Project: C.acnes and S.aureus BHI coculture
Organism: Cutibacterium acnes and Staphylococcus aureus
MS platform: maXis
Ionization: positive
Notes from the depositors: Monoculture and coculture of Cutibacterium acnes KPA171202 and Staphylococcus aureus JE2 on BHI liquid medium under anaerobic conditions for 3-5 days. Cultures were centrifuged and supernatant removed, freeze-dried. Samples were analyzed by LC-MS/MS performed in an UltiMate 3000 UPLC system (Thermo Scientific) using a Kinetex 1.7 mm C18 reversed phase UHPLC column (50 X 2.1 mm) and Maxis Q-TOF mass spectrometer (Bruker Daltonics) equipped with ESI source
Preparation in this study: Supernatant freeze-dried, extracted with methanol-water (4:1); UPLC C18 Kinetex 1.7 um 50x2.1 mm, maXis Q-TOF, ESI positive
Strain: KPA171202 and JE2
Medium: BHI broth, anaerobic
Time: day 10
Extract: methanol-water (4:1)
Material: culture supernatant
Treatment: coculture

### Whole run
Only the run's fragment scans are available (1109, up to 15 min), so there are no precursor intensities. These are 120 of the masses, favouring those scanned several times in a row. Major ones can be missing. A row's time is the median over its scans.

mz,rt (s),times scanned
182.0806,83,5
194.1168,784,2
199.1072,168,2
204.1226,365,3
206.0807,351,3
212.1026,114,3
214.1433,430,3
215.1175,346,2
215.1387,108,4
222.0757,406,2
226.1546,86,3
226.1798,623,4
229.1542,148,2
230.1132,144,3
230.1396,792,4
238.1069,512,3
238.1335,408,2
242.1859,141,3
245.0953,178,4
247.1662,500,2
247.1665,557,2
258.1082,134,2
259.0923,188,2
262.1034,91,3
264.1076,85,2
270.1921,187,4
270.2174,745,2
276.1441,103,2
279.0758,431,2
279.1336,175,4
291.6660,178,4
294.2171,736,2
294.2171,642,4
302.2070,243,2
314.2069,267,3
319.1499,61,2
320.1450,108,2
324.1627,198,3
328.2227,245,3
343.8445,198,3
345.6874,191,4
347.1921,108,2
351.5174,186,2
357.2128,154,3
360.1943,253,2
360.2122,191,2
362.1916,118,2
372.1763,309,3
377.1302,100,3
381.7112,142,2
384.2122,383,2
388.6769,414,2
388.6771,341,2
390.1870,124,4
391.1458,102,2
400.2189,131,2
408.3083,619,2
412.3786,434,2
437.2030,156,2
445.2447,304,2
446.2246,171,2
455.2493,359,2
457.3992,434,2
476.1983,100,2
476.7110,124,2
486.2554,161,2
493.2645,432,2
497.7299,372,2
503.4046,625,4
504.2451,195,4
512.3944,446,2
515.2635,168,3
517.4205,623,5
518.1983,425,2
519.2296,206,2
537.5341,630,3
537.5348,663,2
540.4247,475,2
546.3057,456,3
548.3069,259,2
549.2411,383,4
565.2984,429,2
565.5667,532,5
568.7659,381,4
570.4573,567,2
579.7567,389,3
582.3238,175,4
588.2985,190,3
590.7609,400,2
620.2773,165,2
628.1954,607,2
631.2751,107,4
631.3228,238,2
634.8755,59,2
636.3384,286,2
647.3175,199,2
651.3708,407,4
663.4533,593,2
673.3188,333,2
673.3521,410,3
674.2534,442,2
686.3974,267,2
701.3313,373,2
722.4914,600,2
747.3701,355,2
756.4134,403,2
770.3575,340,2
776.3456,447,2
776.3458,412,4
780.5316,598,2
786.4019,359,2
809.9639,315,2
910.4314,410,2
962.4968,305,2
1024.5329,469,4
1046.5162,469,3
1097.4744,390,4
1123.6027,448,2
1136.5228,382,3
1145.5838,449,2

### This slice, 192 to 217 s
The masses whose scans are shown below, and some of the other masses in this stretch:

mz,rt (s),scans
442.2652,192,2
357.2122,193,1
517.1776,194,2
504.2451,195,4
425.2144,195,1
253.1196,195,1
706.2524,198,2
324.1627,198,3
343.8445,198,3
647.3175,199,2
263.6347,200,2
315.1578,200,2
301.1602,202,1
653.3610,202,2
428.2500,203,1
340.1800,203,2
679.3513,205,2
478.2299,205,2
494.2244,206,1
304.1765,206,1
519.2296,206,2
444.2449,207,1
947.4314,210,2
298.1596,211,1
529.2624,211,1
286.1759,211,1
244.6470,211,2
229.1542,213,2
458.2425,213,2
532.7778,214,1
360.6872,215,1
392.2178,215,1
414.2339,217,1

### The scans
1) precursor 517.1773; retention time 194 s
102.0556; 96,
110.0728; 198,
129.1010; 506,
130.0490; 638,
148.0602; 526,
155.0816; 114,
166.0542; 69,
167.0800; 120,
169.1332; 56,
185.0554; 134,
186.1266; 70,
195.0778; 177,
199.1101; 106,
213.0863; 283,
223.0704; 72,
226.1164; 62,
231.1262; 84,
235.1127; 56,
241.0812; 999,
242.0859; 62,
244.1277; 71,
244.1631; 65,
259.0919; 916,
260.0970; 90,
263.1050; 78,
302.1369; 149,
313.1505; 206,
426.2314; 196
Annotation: Tentative composition C20H29N4O12+. (p = 0.68).
Peaks:
  m/z 302.1369 C17H20NO4+
  m/z 263.1050 C18H15O2+
  m/z 259.0919 C10H15N2O6+
  m/z 244.1277 C10H18N3O4+
  m/z 241.0812 C10H13N2O5+
  m/z 223.0704 C10H11N2O4+
  m/z 213.0863 C9H13N2O4+
  m/z 199.1101 C14H15O+
  m/z 195.0778 C12H9N3+•
  m/z 186.1266 C13H16N+
  m/z 185.0554 C7H9N2O4+
  m/z 169.1332 C9H17N2O+
  m/z 167.0800 C8H11N2O2+
  m/z 155.0816 C7H11N2O2+
  m/z 148.0602 C5H10NO4+
  m/z 130.0490 C5H8NO3+
  m/z 129.1010 C6H13N2O+

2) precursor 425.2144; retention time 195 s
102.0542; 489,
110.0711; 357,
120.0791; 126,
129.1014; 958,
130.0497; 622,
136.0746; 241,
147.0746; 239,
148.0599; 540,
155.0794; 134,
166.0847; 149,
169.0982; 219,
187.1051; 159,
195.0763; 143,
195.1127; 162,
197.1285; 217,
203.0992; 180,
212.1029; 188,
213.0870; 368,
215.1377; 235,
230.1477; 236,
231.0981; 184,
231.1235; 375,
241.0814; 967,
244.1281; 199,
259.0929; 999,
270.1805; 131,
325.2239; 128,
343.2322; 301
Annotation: Low-mass fragments fit 148.0599 C5H10NO4+, 130.0497 C5H8NO3+, 102.0542 C4H8NO2+. No confident formula. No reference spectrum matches.

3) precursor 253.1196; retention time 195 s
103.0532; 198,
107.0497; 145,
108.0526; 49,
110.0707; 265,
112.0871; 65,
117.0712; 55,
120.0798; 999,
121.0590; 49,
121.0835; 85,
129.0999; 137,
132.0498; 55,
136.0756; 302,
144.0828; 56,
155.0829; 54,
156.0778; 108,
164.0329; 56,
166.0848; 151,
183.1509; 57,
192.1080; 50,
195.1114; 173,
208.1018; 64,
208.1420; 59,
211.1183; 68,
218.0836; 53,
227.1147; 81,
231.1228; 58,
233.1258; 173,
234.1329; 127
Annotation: Low-mass fragments fit 136.0756 C8H10NO+, 120.0798 C8H10N+, 110.0707 C5H8N3+, 103.0532 C8H7+. Commonly read as 136.0756 (tyrosine immonium), 120.0798 (phenylalanine immonium), 110.0707 (histidine immonium), though other structures fit. No confident formula. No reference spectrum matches.

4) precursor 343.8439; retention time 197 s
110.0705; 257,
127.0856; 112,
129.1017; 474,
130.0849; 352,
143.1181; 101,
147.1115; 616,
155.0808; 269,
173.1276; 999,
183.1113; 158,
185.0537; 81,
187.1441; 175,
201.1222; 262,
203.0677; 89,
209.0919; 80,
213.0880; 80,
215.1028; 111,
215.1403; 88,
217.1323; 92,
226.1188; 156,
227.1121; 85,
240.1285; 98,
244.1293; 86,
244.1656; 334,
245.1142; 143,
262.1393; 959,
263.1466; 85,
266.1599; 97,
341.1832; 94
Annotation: Low-mass fragments fit 129.1017 C6H13N2O+, 110.0705 C5H8N3+. Commonly read as 110.0705 (histidine immonium), though other structures fit. No confident formula. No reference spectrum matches.

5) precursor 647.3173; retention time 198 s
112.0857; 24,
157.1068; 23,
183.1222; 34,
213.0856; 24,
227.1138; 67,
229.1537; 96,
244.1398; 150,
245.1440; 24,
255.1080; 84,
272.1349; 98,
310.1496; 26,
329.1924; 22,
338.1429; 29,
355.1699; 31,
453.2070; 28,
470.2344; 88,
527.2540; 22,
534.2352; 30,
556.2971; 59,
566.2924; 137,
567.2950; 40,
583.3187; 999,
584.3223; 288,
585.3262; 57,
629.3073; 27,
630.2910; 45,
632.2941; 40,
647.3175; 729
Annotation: Tentative composition C26H47N8O9S+. (p = 0.87).
Peaks:
  m/z 647.3175 C26H47N8O9S+ (precursor)
  m/z 630.2910 C26H44N7O9S+ (loss of NH3)
  m/z 272.1349 C10H18N5O4+
  m/z 244.1398 C9H18N5O3+
  m/z 229.1537 C11H21N2O3+

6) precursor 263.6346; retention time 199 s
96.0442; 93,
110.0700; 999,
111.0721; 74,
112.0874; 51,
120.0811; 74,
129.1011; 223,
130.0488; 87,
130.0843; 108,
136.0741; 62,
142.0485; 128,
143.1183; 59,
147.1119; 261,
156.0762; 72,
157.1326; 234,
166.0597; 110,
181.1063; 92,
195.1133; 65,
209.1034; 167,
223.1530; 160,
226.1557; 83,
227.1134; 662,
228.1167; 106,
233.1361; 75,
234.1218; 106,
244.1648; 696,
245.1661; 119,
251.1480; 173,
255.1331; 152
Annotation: No confident formula. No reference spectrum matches.

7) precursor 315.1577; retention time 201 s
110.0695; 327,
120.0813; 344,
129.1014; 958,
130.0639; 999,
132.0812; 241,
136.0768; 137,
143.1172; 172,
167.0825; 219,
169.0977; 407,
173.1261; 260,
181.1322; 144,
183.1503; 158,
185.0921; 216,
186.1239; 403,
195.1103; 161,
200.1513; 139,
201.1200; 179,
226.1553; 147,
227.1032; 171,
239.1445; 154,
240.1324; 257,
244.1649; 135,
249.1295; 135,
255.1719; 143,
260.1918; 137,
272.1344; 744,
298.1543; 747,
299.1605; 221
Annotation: Low-mass fragments fit 143.1172 C7H15N2O+, 130.0639 C9H8N+, 129.1014 C6H13N2O+. Commonly read as 130.0639 (indole methylene), though other structures fit. No confident formula. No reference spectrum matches.

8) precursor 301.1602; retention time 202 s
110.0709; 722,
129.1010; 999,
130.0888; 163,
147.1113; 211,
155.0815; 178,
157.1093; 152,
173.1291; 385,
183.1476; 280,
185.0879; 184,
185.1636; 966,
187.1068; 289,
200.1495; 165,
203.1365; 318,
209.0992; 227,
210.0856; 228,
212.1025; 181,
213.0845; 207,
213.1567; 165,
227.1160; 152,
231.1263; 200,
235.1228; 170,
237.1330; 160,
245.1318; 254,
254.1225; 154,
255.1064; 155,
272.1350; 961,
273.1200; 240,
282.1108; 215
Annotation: Low-mass fragments fit 110.0709 C5H8N3+. Commonly read as 110.0709 (histidine immonium), though other structures fit. No confident formula. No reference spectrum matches.

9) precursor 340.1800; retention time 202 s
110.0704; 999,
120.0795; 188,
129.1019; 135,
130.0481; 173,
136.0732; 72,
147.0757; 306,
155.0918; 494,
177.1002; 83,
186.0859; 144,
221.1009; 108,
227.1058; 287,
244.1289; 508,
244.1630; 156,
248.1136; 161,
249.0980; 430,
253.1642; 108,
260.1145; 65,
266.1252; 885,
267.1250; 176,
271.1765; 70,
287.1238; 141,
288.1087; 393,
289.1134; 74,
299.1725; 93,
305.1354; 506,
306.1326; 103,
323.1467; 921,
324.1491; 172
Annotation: Low-mass fragments fit 155.0918 C6H11N4O+, 147.0757 C5H11N2O3+, 129.1019 C6H13N2O+, 110.0704 C5H8N3+. Commonly read as 110.0704 (histidine immonium), though other structures fit. No confident formula. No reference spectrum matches.

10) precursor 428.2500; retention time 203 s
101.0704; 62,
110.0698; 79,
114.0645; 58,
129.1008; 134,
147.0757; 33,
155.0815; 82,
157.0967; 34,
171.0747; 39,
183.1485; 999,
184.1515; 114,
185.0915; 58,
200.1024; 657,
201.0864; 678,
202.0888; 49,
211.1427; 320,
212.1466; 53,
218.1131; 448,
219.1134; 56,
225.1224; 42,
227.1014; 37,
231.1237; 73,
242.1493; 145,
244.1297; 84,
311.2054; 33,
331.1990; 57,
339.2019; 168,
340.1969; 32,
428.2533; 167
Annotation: Tentatively CCC(C)C(NC(=O)C1CCCN1)C(=O)NC(CCC(N)=O)C(=O)NC(C)C(=O)O or a related isomer (C19H33N5O6, [M+H]+). (p = 0.51). Likely class: Polypeptides.
Chance of each structure for C19H33N5O6 [M+H]+:
  CCC(C)C(NC(=O)C1CCCN1)C(=O)NC(CCC(N)=O)C(=O)NC(C)C(=O)O (18%)
  CC(C)CC(NC(=O)C1CCCN1)C(=O)NC(CCC(N)=O)C(=O)NC(C)C(=O)O (11%)
  none of these (71%)
Peaks:
  m/z 428.2533 C19H34N5O6+ (precursor)
  m/z 339.2019 C16H27N4O4+ (loss of C3H7NO2)
  m/z 242.1493 C11H20N3O3+
  m/z 231.1237 C12H15N4O+
  m/z 225.1224 C11H17N2O3+
  m/z 218.1131 C8H16N3O4+
  m/z 211.1427 C11H19N2O2+
  m/z 201.0864 C8H13N2O4+
  m/z 200.1024 C8H14N3O3+
  m/z 185.0915 C8H13N2O3+
  m/z 183.1485 C10H19N2O+
  m/z 155.0815 C7H11N2O2+
  m/z 129.1008 C6H13N2O+
  m/z 110.0698 C5H8N3+
  m/z 101.0704 C4H9N2O+

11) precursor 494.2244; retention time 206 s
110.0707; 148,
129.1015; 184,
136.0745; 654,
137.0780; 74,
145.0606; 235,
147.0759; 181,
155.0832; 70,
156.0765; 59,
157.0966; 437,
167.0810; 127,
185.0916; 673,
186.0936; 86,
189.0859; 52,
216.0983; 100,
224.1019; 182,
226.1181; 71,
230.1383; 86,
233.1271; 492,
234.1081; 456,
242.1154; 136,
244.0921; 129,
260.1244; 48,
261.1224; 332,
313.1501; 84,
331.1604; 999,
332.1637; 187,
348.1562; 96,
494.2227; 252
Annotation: Tentatively CC(NC(=O)CNC(=O)C(CO)NC(=O)C1CCCN1C(=O)C(N)Cc1ccc(O)cc1)C(=O)O or a related isomer (C22H31N5O8, [M+H]+). (p = 0.69). Likely class: Polypeptides.
Peaks:
  m/z 494.2227 C22H32N5O8+ (precursor)
  m/z 331.1604 C13H23N4O6+
  m/z 313.1501 C13H21N4O5+
  m/z 261.1224 C14H17N2O3+
  m/z 244.0921 C9H14N3O5+
  m/z 234.1081 C8H16N3O5+
  m/z 233.1271 C13H17N2O2+
  m/z 226.1181 C10H16N3O3+
  m/z 224.1019 C10H14N3O3+
  m/z 189.0859 C7H13N2O4+
  m/z 185.0916 C8H13N2O3+
  m/z 167.0810 C8H11N2O2+
  m/z 157.0966 C7H13N2O2+
  m/z 156.0765 C6H10N3O2+
  m/z 147.0759 C5H11N2O3+
  m/z 145.0606 C5H9N2O3+
  m/z 136.0745 C8H10NO+
  m/z 129.1015 C6H13N2O+
  m/z 110.0707 C5H8N3+

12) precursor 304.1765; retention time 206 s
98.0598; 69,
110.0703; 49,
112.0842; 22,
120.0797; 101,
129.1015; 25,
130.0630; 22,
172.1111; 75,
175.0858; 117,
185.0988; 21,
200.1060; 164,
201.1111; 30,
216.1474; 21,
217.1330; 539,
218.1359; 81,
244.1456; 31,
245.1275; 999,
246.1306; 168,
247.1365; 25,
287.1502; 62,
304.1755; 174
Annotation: [M+H]+ of C15H21N5O2; probably N=C(N)NCCCC1NC(=O)C(Cc2ccccc2)NC1=O or a near isomer. (p = 0.78). Likely class: Carboxylic acids and derivatives.
Peaks:
  m/z 304.1755 C15H22N5O2+ (precursor)
  m/z 287.1502 C15H19N4O2+ (loss of NH3)
  m/z 245.1275 C14H17N2O2+ (loss of CH5N3)
  m/z 217.1330 C13H17N2O+ (loss of C2H5N3O)
  m/z 200.1060 C13H14NO+
  m/z 175.0858 C10H11N2O+
  m/z 172.1111 C12H14N+
  m/z 120.0797 C8H10N+
  m/z 110.0703 C5H8N3+
  m/z 98.0598 C5H8NO+

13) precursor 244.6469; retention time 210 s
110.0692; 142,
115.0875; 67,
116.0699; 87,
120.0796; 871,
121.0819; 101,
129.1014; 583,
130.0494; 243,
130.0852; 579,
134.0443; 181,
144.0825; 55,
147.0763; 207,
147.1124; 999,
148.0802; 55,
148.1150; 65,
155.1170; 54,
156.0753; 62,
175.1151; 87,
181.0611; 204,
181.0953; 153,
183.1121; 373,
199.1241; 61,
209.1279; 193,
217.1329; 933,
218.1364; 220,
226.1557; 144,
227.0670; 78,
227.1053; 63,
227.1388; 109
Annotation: No confident formula. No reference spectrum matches.

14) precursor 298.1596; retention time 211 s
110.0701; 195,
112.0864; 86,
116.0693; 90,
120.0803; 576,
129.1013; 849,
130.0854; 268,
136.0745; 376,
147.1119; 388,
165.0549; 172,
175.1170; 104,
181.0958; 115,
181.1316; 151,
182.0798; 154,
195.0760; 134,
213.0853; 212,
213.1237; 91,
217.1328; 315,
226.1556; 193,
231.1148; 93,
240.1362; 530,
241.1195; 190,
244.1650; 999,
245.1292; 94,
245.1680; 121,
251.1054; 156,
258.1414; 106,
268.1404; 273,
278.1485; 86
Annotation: Low-mass fragments fit 147.1119 C6H15N2O2+, 120.0803 C8H10N+, 112.0864 C5H10N3+. Commonly read as 120.0803 (phenylalanine immonium), though other structures fit. No confident formula. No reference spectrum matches.

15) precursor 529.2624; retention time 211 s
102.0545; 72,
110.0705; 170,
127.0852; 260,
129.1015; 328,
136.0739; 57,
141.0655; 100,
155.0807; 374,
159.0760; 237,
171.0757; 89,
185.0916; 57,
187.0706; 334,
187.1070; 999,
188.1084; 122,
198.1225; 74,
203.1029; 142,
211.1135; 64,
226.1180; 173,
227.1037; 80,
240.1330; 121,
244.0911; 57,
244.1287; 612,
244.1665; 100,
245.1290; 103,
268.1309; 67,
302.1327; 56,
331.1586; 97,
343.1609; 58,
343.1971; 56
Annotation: Tentative composition C22H37N6O9+. (p = 0.67).
Chance of each structure for C22H36N6O9 [M+H]+:
  CC(NC(=O)C1CCCN1C(=O)CNC(=O)C(NC(=O)C(CCC(=O)O)NC(=O)CN)C(C)C)C(=O)O (in silico) (12%)
  none of these (88%)
Peaks:
  m/z 331.1586 C13H23N4O6+
  m/z 302.1327 C12H20N3O6+
  m/z 244.1287 C10H18N3O4+
  m/z 244.0911 C9H14N3O5+
  m/z 240.1330 C11H18N3O3+
  m/z 227.1037 C11H11N6+
  m/z 226.1180 C10H16N3O3+
  m/z 203.1029 C9H11N6+
  m/z 198.1225 C9H16N3O2+
  m/z 187.1070 C8H15N2O3+
  m/z 187.0706 C7H11N2O4+
  m/z 185.0916 C8H13N2O3+
  m/z 171.0757 C7H11N2O3+
  m/z 159.0760 C6H11N2O3+
  m/z 155.0807 C7H11N2O2+
  m/z 141.0655 C6H9N2O2+
  m/z 129.1015 C6H13N2O+
  m/z 127.0852 C6H11N2O+
  m/z 110.0705 C5H8N3+
  m/z 102.0545 C4H8NO2+

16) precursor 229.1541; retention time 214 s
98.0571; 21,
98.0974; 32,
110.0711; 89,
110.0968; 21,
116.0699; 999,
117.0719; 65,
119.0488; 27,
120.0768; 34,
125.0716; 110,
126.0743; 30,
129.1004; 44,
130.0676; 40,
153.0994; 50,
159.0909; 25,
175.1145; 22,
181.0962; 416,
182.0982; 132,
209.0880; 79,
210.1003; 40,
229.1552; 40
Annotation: Ion C11H21N2O3+, likely [M+H]+ of C11H20N2O3; structure open. (p = 0.84). Likely class: Carboxylic acids and derivatives.
Peaks:
  m/z 229.1552 C11H21N2O3+ (precursor)
  m/z 181.0962 C9H13N2O2+
  m/z 116.0699 C5H10NO2+

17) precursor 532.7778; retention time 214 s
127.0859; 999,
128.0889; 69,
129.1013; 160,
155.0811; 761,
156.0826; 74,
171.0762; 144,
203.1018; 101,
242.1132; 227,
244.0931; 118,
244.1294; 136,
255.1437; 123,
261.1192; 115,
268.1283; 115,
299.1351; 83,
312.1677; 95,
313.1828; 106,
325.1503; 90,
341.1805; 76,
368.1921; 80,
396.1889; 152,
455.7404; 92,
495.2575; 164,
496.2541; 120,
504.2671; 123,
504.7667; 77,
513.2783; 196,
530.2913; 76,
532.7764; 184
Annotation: Low-mass fragments fit 155.0811 C7H11N2O2+, 127.0859 C6H11N2O+. No confident formula. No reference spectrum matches.

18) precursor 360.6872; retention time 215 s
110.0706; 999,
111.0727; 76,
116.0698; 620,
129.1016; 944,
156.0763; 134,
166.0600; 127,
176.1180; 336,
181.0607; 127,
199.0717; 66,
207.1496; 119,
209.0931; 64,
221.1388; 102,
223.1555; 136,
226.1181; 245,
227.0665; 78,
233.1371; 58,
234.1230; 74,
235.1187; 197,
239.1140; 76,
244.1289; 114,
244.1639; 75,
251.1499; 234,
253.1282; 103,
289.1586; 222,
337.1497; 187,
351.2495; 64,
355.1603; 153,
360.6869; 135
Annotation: Low-mass fragments fit 129.1016 C6H13N2O+, 116.0698 C5H10NO2+, 110.0706 C5H8N3+. Commonly read as 110.0706 (histidine immonium), though other structures fit. No confident formula. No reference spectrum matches.

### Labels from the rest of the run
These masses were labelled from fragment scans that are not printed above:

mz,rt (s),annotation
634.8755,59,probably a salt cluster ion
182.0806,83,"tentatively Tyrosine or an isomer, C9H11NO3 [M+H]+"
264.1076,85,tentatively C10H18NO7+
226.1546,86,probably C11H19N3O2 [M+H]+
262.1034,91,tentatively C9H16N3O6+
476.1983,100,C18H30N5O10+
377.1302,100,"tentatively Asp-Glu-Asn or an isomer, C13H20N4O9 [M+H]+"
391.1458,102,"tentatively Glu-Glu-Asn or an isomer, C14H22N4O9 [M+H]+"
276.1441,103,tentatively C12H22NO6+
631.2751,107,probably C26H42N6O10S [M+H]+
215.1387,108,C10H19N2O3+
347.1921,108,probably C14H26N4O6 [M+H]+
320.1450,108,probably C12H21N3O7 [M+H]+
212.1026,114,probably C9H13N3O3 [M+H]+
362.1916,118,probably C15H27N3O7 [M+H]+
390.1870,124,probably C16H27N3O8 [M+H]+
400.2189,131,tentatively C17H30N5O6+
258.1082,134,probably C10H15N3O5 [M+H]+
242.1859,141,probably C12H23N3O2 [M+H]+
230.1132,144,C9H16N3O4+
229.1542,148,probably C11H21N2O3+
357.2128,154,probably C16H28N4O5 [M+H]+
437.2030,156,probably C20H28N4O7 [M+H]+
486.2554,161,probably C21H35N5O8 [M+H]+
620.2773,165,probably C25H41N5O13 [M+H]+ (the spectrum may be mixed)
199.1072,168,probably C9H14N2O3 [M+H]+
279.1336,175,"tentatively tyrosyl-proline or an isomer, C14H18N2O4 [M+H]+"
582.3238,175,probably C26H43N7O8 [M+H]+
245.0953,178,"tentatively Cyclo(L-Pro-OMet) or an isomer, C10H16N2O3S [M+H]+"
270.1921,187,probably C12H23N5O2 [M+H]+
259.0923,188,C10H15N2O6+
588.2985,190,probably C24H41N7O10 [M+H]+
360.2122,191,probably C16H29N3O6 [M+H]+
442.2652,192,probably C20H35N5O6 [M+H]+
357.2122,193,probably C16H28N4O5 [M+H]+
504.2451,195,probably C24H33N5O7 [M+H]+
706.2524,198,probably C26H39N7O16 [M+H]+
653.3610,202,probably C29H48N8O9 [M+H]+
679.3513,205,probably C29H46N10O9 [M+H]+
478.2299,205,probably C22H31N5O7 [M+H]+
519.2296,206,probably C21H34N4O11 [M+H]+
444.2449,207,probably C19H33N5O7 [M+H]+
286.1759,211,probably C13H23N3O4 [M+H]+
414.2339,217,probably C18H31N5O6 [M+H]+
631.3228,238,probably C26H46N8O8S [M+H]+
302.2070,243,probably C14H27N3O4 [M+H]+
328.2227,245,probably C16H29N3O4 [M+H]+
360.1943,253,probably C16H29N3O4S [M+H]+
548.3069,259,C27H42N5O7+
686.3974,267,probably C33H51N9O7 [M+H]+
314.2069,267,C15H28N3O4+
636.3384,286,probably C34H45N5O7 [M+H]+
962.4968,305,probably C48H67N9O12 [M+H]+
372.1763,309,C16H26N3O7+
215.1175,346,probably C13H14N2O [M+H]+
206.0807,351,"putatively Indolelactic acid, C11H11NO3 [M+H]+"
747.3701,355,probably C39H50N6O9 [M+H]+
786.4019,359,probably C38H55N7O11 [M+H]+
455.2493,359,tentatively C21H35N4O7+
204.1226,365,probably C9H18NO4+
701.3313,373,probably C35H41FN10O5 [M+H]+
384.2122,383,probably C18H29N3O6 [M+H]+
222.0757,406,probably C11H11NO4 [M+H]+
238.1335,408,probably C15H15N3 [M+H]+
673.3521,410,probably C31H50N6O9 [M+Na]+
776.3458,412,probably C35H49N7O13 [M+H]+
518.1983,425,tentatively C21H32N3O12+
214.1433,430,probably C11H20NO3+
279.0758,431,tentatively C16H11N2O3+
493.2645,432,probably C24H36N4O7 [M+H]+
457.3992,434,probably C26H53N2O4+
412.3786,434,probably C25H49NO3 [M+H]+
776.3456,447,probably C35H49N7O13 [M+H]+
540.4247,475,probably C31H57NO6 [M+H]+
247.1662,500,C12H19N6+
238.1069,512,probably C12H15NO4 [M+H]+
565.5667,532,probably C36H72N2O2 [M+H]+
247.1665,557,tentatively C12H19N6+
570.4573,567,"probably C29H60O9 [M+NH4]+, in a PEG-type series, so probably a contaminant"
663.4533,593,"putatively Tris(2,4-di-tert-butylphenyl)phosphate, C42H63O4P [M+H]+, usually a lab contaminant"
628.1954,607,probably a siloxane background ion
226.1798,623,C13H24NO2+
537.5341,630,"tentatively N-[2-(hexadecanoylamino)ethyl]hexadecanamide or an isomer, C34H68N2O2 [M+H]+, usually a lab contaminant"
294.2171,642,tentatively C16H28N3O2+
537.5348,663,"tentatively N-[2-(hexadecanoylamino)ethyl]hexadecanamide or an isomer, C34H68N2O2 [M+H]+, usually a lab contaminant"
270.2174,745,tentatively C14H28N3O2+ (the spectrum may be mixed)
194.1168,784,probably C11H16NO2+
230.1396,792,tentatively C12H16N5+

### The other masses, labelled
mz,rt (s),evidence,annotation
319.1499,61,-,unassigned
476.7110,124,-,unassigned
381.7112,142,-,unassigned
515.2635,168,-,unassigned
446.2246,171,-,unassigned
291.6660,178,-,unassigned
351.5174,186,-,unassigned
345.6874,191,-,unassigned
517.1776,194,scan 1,tentatively C20H29N4O12+
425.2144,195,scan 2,unassigned
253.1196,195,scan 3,unassigned
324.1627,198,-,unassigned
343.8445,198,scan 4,unassigned
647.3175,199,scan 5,tentatively C26H47N8O9S+
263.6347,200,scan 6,unassigned
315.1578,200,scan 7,unassigned
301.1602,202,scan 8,unassigned
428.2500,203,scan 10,"tentatively CCC(C)C(NC(=O)C1CCCN1)C(=O)NC(CCC(N)=O)C(=O)NC(C)C(=O)O or an isomer, C19H33N5O6 [M+H]+"
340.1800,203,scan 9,unassigned
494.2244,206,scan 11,"tentatively CC(NC(=O)CNC(=O)C(CO)NC(=O)C1CCCN1C(=O)C(N)Cc1ccc(O)cc1)C(=O)O or an isomer, C22H31N5O8 [M+H]+"
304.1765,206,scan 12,"likely N=C(N)NCCCC1NC(=O)C(Cc2ccccc2)NC1=O or an isomer, C15H21N5O2 [M+H]+"
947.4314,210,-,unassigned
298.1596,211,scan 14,unassigned
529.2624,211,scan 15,tentatively C22H37N6O9+
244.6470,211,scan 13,unassigned
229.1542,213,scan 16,probably C11H20N2O3 [M+H]+
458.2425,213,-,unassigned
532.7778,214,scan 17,unassigned
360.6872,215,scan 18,unassigned
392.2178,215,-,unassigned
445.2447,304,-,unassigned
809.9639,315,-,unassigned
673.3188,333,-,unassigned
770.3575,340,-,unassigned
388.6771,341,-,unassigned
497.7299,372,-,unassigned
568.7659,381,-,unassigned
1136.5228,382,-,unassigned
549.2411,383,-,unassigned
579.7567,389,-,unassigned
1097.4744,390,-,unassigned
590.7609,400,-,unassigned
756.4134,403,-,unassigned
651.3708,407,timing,probably [M+H]+ of the molecule that gives 673.3521 (C31H50N6O9)
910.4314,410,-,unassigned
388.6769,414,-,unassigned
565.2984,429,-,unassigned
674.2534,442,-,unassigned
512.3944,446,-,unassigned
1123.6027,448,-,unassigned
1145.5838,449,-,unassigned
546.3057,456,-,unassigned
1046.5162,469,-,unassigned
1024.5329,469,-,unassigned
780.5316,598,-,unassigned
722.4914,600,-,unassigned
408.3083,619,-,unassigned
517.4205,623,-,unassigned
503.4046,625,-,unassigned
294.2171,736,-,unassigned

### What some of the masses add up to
- At 410 s, 2 masses probably come from one molecule, C31H50N6O9: 673.3521 [M+Na]+ and 651.3708 [M+H]+.